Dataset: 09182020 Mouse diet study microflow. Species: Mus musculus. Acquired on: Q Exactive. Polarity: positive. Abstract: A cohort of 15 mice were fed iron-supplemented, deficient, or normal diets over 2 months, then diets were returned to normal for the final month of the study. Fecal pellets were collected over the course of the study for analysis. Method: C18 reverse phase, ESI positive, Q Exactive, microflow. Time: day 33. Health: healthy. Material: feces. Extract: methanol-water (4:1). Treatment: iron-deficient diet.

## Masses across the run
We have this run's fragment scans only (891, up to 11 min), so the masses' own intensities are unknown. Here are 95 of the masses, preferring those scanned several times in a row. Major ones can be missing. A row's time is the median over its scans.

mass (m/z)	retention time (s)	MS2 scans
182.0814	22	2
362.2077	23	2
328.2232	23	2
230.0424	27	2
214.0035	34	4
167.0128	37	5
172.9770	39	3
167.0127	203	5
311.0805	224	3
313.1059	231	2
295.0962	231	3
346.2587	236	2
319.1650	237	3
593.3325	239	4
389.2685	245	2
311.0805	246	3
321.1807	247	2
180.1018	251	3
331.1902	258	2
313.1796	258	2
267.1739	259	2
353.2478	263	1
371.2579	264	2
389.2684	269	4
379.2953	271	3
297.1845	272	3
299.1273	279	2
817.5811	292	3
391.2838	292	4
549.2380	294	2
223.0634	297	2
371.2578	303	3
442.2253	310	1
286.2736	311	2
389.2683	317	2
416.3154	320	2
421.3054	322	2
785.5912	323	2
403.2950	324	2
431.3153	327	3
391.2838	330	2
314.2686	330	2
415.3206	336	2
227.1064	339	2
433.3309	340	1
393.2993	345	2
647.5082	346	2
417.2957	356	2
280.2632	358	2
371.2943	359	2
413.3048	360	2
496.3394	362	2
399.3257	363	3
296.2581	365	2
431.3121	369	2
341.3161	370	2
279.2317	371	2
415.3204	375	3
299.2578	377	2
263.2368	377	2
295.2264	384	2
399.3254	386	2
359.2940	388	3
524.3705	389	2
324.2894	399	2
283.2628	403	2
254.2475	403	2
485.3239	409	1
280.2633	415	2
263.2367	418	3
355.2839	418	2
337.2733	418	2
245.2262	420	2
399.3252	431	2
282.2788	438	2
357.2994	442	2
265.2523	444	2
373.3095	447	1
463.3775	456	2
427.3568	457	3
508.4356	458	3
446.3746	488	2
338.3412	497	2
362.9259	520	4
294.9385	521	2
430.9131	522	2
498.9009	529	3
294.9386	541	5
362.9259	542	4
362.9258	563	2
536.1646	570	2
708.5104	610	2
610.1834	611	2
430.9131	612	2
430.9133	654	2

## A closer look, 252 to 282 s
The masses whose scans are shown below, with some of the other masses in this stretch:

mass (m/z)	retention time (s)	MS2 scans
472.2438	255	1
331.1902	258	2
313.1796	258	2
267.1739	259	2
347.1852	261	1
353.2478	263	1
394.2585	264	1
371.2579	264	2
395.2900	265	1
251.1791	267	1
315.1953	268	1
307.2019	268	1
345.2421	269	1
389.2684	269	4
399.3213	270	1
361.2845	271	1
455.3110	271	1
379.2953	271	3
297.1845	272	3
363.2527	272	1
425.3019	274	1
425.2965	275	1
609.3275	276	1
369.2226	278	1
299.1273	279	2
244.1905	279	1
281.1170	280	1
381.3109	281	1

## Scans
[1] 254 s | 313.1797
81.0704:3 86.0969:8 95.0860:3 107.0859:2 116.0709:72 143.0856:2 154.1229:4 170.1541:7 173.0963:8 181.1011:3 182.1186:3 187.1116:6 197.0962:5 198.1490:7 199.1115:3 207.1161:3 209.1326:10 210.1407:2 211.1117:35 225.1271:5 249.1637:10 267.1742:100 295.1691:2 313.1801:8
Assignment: Ion formula C20H25O3+; adduct and structure open. Estimated probability 0.99.
Ranked candidates: 13% C=C(CO)c1ccc2c(c1)C(O)CC1C(C)(C(=O)O)CCCC21C as [M+H-H2O]+; 8% 15-Hydroxy-7-oxodehydroabietic acid, CC(C)(O)c1ccc2c(c1)C(=O)CC1C(C)(C(=O)O)CCCC21C as [M+H-H2O]+; 6% C=C(C)c1ccc2c(c1)C(=O)CC1C(C)(C(=O)O)CCCC21C as [M+H]+ (in silico); 73% not listed
Fragment ions: 173.0963 C12H13O+; 187.1116 C13H15O+; 197.0962 C14H13O+; 209.1326 C16H17+; 211.1117 C15H15O+; 225.1271 C16H17O+ (loss of C4H8O2); 249.1637 C19H21+ (loss of CH2O2 + H2O); 267.1742 C19H23O+ (loss of CH2O2); 313.1801 C20H25O3+ (precursor)

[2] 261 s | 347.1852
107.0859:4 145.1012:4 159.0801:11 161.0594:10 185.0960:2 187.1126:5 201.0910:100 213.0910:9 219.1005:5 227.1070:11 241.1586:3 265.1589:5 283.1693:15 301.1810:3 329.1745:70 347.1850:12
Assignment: Ion formula C20H27O5+; adduct and structure open. Estimated probability 1.00. Likely class: Prenol lipids.
Fragment ions: 159.0801 C11H11O+; 161.0594 C10H9O2+; 187.1126 C13H15O+; 201.0910 C13H13O2+; 213.0910 C14H13O2+; 227.1070 C15H15O2+; 265.1589 C19H21O+; 283.1693 C19H23O2+ (loss of CH2O2 + H2O); 329.1745 C20H25O4+ (loss of H2O); 347.1850 C20H27O5+ (precursor)

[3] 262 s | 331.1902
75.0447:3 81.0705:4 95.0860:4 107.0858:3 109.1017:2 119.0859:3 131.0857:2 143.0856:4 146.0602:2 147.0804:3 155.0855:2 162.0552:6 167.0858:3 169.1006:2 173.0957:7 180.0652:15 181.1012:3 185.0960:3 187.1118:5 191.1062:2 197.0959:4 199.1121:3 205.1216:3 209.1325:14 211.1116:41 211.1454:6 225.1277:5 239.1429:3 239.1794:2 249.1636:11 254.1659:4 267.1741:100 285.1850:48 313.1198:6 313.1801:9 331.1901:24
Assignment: Ion formula C20H27O4+; adduct and structure open. Estimated probability 1.00. Likely class: Prenol lipids.
Fragment ions: 81.0705 C6H9+; 95.0860 C7H11+; 173.0957 C12H13O+; 187.1118 C13H15O+; 197.0959 C14H13O+; 209.1325 C16H17+; 211.1116 C15H15O+; 225.1277 C16H17O+; 249.1636 C19H21+; 267.1741 C19H23O+ (loss of CH2O2 + H2O); 285.1850 C19H25O2+ (loss of CH2O2); 313.1801 C20H25O3+ (loss of H2O); 331.1901 C20H27O4+ (precursor)

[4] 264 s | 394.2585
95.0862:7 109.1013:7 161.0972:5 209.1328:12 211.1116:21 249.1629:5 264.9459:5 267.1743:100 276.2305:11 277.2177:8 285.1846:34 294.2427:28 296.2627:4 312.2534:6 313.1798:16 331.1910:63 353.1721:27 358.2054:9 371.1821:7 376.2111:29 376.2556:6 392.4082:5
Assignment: Ion formula C22H36NO5+; adduct and structure open. Estimated probability 0.96.
Fragment ions: 95.0862 C7H11+; 109.1013 C8H13+; 161.0972 C11H13O+; 209.1328 C16H17+; 211.1116 C15H15O+; 267.1743 C19H23O+; 285.1846 C19H25O2+; 294.2427 C18H32NO2+; 312.2534 C18H34NO3+ (loss of C4H2O2); 313.1798 C20H25O3+; 331.1910 C20H27O4+

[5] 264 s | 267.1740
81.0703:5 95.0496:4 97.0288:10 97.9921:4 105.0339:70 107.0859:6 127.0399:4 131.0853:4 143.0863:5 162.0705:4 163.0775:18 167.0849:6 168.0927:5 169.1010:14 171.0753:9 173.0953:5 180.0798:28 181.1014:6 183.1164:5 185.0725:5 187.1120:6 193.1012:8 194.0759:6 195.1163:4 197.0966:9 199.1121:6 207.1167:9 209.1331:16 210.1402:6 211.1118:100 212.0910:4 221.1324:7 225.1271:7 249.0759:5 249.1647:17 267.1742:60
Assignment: Ion formula C19H23O+; adduct and structure open. Estimated probability 0.98.
Fragment ions: 81.0703 C6H9+; 105.0339 C7H5O+; 107.0859 C8H11+; 131.0853 C10H11+; 143.0863 C11H11+; 167.0849 C13H11+; 169.1010 C13H13+ (loss of C6H10O); 181.1014 C14H13+ (loss of C5H10O); 183.1164 C14H15+ (loss of C5H8O); 187.1120 C13H15O+ (loss of C6H8); 193.1012 C15H13+ (loss of C4H10O); 197.0966 C14H13O+ (loss of C5H10); 199.1121 C14H15O+ (loss of C5H8); 207.1167 C16H15+ (loss of C3H8O); 209.1331 C16H17+ (loss of C3H6O); 211.1118 C15H15O+ (loss of C4H8); 221.1324 C17H17+ (loss of C2H6O); 225.1271 C16H17O+ (loss of C3H6); 249.1647 C19H21+ (loss of H2O); 267.1742 C19H23O+ (precursor)

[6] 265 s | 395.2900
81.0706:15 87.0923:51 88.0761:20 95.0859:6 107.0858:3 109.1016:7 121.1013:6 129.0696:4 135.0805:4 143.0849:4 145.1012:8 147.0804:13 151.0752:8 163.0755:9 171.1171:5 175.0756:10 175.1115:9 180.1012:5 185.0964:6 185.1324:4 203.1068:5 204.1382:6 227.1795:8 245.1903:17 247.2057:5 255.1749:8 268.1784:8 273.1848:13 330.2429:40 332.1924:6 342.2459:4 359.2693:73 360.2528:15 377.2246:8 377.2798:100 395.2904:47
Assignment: Ion C22H39N2O4+, likely [M+H]+ of C22H38N2O4; structure open. Estimated probability 0.80.
Fragment ions: 81.0706 C6H9+; 87.0923 C4H11N2+; 88.0761 C4H10NO+; 95.0859 C7H11+; 109.1016 C8H13+; 135.0805 C9H11O+; 145.1012 C11H13+; 147.0804 C10H11O+; 151.0752 C9H11O2+; 163.0755 C10H11O2+; 171.1171 C13H15+; 175.0756 C11H11O2+; 175.1115 C12H15O+; 180.1012 C10H14NO2+; 185.0964 C13H13O+; 185.1324 C14H17+; 203.1068 C13H15O2+; 204.1382 C13H18NO+; 245.1903 C17H25O+; 247.2057 C17H27O+; 330.2429 C21H32NO2+; 359.2693 C22H35N2O2+ (loss of 2 H2O); 360.2528 C22H34NO3+ (loss of H2O + NH3); 377.2798 C22H37N2O3+ (loss of H2O); 395.2904 C22H39N2O4+ (precursor)

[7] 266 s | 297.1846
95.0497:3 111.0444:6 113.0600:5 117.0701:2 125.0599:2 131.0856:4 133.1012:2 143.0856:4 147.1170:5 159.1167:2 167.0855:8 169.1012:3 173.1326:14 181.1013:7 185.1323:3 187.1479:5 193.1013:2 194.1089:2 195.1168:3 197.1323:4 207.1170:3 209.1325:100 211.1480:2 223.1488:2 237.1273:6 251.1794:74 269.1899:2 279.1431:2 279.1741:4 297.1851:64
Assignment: Ion formula C20H25O2+; adduct and structure open. Estimated probability 1.00.
Fragment ions: 111.0444 C6H7O2+; 113.0600 C6H9O2+; 147.1170 C11H15+; 167.0855 C13H11+; 173.1326 C13H17+; 181.1013 C14H13+; 187.1479 C14H19+; 197.1323 C15H17+; 209.1325 C16H17+ (loss of C4H8O2); 237.1273 C17H17O+ (loss of C3H8O); 251.1794 C19H23+ (loss of CH2O2); 279.1741 C20H23O+ (loss of H2O); 297.1851 C20H25O2+ (precursor)

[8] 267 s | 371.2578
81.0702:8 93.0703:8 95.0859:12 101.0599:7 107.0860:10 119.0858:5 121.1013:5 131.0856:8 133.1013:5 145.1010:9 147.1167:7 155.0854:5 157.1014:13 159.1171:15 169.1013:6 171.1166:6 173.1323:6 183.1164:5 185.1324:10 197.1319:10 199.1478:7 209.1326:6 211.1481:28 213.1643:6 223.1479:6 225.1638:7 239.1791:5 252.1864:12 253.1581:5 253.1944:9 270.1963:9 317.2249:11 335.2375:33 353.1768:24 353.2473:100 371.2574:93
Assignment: Ion formula C24H35O3+; adduct and structure open. Estimated probability 1.00.
Fragment ions: 81.0702 C6H9+; 93.0703 C7H9+; 95.0859 C7H11+; 101.0599 C5H9O2+; 107.0860 C8H11+; 119.0858 C9H11+; 131.0856 C10H11+; 133.1013 C10H13+; 145.1010 C11H13+; 147.1167 C11H15+; 155.0854 C12H11+; 157.1014 C12H13+; 159.1171 C12H15+; 169.1013 C13H13+; 171.1166 C13H15+; 173.1323 C13H17+; 183.1164 C14H15+; 185.1324 C14H17+; 197.1319 C15H17+; 199.1478 C15H19+; 209.1326 C16H17+; 211.1481 C16H19+; 213.1643 C16H21+; 223.1479 C17H19+; 225.1638 C17H21+; 239.1791 C18H23+; 253.1581 C18H21O+; 335.2375 C24H31O+ (loss of 2 H2O); 353.2473 C24H33O2+ (loss of H2O); 371.2574 C24H35O3+ (precursor)

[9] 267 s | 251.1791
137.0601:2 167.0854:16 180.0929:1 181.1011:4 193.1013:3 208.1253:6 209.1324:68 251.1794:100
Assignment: Ion formula C19H23+; adduct and structure open. Estimated probability 1.00.
Fragment ions: 167.0854 C13H11+ (loss of C6H12); 181.1011 C14H13+ (loss of C5H10); 209.1324 C16H17+ (loss of C3H6); 251.1794 C19H23+ (precursor)

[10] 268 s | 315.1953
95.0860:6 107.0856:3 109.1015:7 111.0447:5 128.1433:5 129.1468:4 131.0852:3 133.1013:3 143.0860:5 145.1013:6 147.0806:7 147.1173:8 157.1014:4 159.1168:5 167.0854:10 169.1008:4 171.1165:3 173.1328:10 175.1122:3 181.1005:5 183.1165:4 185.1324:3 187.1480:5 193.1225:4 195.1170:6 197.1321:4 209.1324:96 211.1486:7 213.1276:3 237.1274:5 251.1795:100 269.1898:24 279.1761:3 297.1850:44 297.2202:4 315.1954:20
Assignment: Ion formula C20H27O3+; adduct and structure open. Estimated probability 1.00.
Fragment ions: 95.0860 C7H11+; 109.1015 C8H13+; 111.0447 C6H7O2+; 143.0860 C11H11+; 145.1013 C11H13+; 147.0806 C10H11O+; 147.1173 C11H15+; 159.1168 C12H15+; 167.0854 C13H11+; 173.1328 C13H17+; 181.1005 C14H13+; 183.1165 C14H15+; 187.1480 C14H19+; 193.1225 C12H17O2+; 195.1170 C15H15+; 197.1321 C15H17+; 209.1324 C16H17+; 211.1486 C16H19+; 237.1274 C17H17O+; 251.1795 C19H23+ (loss of CH2O2 + H2O); 269.1898 C19H25O+ (loss of CH2O2); 297.1850 C20H25O2+ (loss of H2O); 315.1954 C20H27O3+ (precursor)

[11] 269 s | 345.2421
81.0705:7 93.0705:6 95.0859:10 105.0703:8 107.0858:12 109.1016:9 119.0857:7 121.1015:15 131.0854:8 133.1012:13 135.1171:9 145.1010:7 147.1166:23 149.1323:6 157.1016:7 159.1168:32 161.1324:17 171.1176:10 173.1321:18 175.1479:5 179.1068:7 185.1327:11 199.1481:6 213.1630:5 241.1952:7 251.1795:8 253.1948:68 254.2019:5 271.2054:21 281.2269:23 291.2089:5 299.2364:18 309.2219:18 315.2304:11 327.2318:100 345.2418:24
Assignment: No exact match. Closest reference: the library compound, CC1(C(=O)O)CCCC2(C)C1CCC13CC(CCC21)C1(CO)OC31 ([M+H-H2O]+ 317.2111), shifted by +28.0313 (+C2H4). That gives C22H33O3+. The formula is firmer than the structure.
Fragment ions: 81.0705 C6H9+; 93.0705 C7H9+; 95.0859 C7H11+; 105.0703 C8H9+; 107.0858 C8H11+; 109.1016 C8H13+; 119.0857 C9H11+; 131.0854 C10H11+; 133.1012 C10H13+; 145.1010 C11H13+; 147.1166 C11H15+; 149.1323 C11H17+; 157.1016 C12H13+; 159.1168 C12H15+; 161.1324 C12H17+; 171.1176 C13H15+; 173.1321 C13H17+; 175.1479 C13H19+; 179.1068 C11H15O2+; 185.1327 C14H17+; 199.1481 C15H19+; 241.1952 C18H25+; 253.1948 C19H25+ (loss of C3H8O3); 271.2054 C19H27O+ (loss of C3H6O2); 281.2269 C21H29+ (loss of CH2O2 + H2O); 299.2364 C21H31O+ (loss of CH2O2); 309.2219 C22H29O+ (loss of 2 H2O); 327.2318 C22H31O2+ (loss of H2O); 345.2418 C22H33O3+ (precursor)

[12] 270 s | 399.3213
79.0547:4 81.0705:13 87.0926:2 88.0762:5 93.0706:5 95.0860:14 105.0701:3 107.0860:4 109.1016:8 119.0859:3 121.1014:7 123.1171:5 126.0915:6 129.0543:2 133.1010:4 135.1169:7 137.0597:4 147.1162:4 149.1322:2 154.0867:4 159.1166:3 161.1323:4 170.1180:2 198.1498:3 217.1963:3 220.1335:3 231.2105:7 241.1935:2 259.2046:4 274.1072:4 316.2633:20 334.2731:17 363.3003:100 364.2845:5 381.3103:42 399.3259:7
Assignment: Ion C22H43N2O4+, likely [M+H]+ of C22H42N2O4; structure open. Estimated probability 0.77.
Fragment ions: 81.0705 C6H9+; 88.0762 C4H10NO+; 93.0706 C7H9+; 95.0860 C7H11+; 109.1016 C8H13+; 123.1171 C9H15+; 126.0915 C7H12NO+; 133.1010 C10H13+; 137.0597 C8H9O2+; 147.1162 C11H15+; 316.2633 C21H34NO+; 363.3003 C22H39N2O2+ (loss of 2 H2O); 364.2845 C22H38NO3+ (loss of H2O + NH3); 399.3259 C22H43N2O4+ (precursor)

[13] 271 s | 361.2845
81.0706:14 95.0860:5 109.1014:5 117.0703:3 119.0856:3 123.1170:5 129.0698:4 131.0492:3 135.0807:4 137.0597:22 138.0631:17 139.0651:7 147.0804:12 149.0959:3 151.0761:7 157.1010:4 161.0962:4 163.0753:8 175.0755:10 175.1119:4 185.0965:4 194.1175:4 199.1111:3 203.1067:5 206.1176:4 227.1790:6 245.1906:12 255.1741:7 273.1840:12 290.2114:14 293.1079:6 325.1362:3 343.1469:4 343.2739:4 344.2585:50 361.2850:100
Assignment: Ion formula C22H37N2O2+; adduct and structure open. Estimated probability 0.96.
Fragment ions: 81.0706 C6H9+; 95.0860 C7H11+; 109.1014 C8H13+; 117.0703 C9H9+; 119.0856 C9H11+; 123.1170 C9H15+; 129.0698 C10H9+; 131.0492 C9H7O+; 135.0807 C9H11O+; 137.0597 C8H9O2+; 147.0804 C10H11O+; 149.0959 C10H13O+; 151.0761 C9H11O2+; 157.1010 C12H13+; 161.0962 C11H13O+; 163.0753 C10H11O2+; 175.0755 C11H11O2+; 175.1119 C12H15O+; 185.0965 C13H13O+; 194.1175 C11H16NO2+; 203.1067 C13H15O2+; 206.1176 C12H16NO2+; 227.1790 C17H23+; 245.1906 C17H25O+; 290.2114 C18H28NO2+ (loss of C4H9N); 343.2739 C22H35N2O+ (loss of H2O); 344.2585 C22H34NO2+ (loss of NH3); 361.2850 C22H37N2O2+ (precursor)

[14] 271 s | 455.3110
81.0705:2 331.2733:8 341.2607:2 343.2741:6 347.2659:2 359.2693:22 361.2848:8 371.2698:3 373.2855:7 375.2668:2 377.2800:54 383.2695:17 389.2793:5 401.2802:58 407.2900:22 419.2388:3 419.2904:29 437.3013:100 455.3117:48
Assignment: Ion C24H43N2O6+, likely [M+H]+ of C24H42N2O6; structure open. Estimated probability 0.79.
Fragment ions: 343.2741 C22H35N2O+; 359.2693 C22H35N2O2+; 361.2848 C22H37N2O2+ (loss of C2H6O4); 373.2855 C23H37N2O2+; 377.2800 C22H37N2O3+ (loss of C2H6O3); 383.2695 C24H35N2O2+; 389.2793 C23H37N2O3+; 401.2802 C24H37N2O3+ (loss of 3 H2O); 407.2900 C23H39N2O4+ (loss of CH4O2); 419.2904 C24H39N2O4+ (loss of 2 H2O); 437.3013 C24H41N2O5+ (loss of H2O); 455.3117 C24H43N2O6+ (precursor)

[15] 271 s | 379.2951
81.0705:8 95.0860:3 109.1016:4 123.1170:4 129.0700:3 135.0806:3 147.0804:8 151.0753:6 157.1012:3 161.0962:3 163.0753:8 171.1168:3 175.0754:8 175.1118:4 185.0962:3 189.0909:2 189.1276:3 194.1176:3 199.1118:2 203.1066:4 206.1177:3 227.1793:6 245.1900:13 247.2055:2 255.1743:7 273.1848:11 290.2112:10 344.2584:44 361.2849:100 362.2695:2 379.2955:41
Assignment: Ion C22H39N2O3+, likely [M+H]+ of C22H38N2O3; structure open. Estimated probability 0.91.
Fragment ions: 81.0705 C6H9+; 109.1016 C8H13+; 147.0804 C10H11O+; 151.0753 C9H11O2+; 163.0753 C10H11O2+; 175.0754 C11H11O2+; 175.1118 C12H15O+; 245.1900 C17H25O+; 290.2112 C18H28NO2+ (loss of C4H11NO); 344.2584 C22H34NO2+ (loss of H2O + NH3); 361.2849 C22H37N2O2+ (loss of H2O); 379.2955 C22H39N2O3+ (precursor)

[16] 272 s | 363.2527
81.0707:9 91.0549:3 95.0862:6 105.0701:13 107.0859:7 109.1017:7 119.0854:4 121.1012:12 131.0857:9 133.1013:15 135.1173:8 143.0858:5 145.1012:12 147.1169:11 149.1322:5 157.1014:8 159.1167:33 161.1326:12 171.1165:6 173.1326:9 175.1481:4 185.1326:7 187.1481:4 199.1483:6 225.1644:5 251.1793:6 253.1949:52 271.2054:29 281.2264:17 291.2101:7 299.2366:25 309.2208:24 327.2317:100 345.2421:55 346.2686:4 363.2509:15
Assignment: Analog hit: aphidicolin | CC1(CO)C(O)CCC2(C)C1CCC1CC3CC12CCC3(O)CO | [M+H-H2O]+ | delta +42.0106 | +C2H2O. Ion formula C22H35O4+. The formula is firmer than the structure.
Fragment ions: 81.0707 C6H9+; 91.0549 C7H7+; 95.0862 C7H11+; 105.0701 C8H9+; 107.0859 C8H11+; 109.1017 C8H13+; 119.0854 C9H11+; 131.0857 C10H11+; 133.1013 C10H13+; 143.0858 C11H11+; 145.1012 C11H13+; 147.1169 C11H15+; 149.1322 C11H17+; 157.1014 C12H13+; 159.1167 C12H15+; 161.1326 C12H17+; 171.1165 C13H15+; 173.1326 C13H17+; 175.1481 C13H19+; 185.1326 C14H17+; 187.1481 C14H19+; 199.1483 C15H19+; 299.2366 C21H31O+ (loss of CH2O2 + H2O); 309.2208 C22H29O+ (loss of 3 H2O); 327.2317 C22H31O2+ (loss of 2 H2O); 345.2421 C22H33O3+ (loss of H2O); 363.2509 C22H35O4+ (precursor)

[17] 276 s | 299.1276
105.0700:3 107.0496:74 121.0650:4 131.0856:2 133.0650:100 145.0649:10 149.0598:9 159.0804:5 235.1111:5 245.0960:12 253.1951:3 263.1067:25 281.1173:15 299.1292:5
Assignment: Level 2: Enterolactone | C18H18O4 | [M+H]+ | O=C1OCC(Cc2cccc(O)c2)C1Cc1cccc(O)c1.
Fragment ions: 105.0700 C8H9+; 107.0496 C7H7O+ (*Cc1cccc(O)c1); 121.0650 C8H9O+; 133.0650 C9H9O+; 145.0649 C10H9O+; 149.0598 C9H9O2+; 159.0804 C11H11O+; 235.1111 C17H15O+ (loss of CH2O2 + H2O); 245.0960 C18H13O+ (loss of 3 H2O); 263.1067 C18H15O2+ (loss of 2 H2O); 281.1173 C18H17O3+ (loss of H2O); 299.1292 C18H19O4+ (precursor)

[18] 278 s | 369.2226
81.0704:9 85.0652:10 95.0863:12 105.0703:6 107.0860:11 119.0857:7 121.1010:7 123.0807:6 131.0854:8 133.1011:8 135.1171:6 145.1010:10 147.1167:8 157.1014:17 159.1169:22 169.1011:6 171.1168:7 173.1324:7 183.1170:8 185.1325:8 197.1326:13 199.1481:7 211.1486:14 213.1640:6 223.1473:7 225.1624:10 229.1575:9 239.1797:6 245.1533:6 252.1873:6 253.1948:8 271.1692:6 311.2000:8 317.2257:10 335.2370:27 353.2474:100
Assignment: Low-mass fragments fit 173.1324 C13H17+, 171.1168 C13H15+, 169.1011 C13H13+, 159.1169 C12H15+, 157.1014 C12H13+, 147.1167 C11H15+, 145.1010 C11H13+, 133.1011 C10H13+, 131.0854 C10H11+, 123.0807 C8H11O+, 119.0857 C9H11+, 107.0860 C8H11+, 105.0703 C8H9+, 85.0652 C5H9O+, 81.0704 C6H9+.

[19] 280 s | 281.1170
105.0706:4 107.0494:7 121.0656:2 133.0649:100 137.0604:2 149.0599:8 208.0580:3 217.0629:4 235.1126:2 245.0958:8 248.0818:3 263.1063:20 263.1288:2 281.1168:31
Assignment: Appears at about the same time as scan 17, and the two masses fit one molecule, C18H18O4, as [M+H]+ there and [M+H-H2O]+ here. The ion is then C18H17O3+.
Fragment ions: 105.0706 C8H9+; 107.0494 C7H7O+; 133.0649 C9H9O+; 149.0599 C9H9O2+; 245.0958 C18H13O+ (loss of 2 H2O); 263.1063 C18H15O2+ (loss of H2O); 281.1168 C18H17O3+ (precursor)

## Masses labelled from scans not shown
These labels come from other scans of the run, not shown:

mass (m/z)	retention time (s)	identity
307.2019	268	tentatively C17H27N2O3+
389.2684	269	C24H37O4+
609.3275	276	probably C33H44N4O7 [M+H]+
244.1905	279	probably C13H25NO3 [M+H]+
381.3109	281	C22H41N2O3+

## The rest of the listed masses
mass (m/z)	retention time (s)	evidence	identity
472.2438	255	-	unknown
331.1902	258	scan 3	C20H27O4+
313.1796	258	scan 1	C20H25O3+
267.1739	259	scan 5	C19H23O+
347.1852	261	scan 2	C20H27O5+
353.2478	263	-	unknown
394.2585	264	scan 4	C22H36NO5+
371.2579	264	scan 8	C24H35O3+
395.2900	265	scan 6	probably C22H38N2O4 [M+H]+
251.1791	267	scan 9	C19H23+
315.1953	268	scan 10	C20H27O3+
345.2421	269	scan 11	C22H33O3+
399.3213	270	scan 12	probably C22H42N2O4 [M+H]+
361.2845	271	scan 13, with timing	probably [M+H-H2O]+ of the molecule that gives 379.2953 (C22H38N2O3)
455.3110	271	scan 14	probably C24H42N2O6 [M+H]+
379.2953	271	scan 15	probably C22H38N2O3 [M+H]+
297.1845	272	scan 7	C20H25O2+
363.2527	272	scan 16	C22H35O4+
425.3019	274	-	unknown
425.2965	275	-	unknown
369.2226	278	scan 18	unknown
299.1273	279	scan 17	putatively Enterolactone, C18H18O4 [M+H]+
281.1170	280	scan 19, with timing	probably [M+H-H2O]+ of the molecule that gives 299.1273 (putatively Enterolactone)

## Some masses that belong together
- At 271 s, 2 masses probably come from one molecule, C22H38N2O3: 379.2953 [M+H]+ and 361.2845 [M+H-H2O]+.
- At 279 s, 2 masses probably come from one molecule, putatively Enterolactone (C18H18O4): 299.1273 [M+H]+ and 281.1170 [M+H-H2O]+.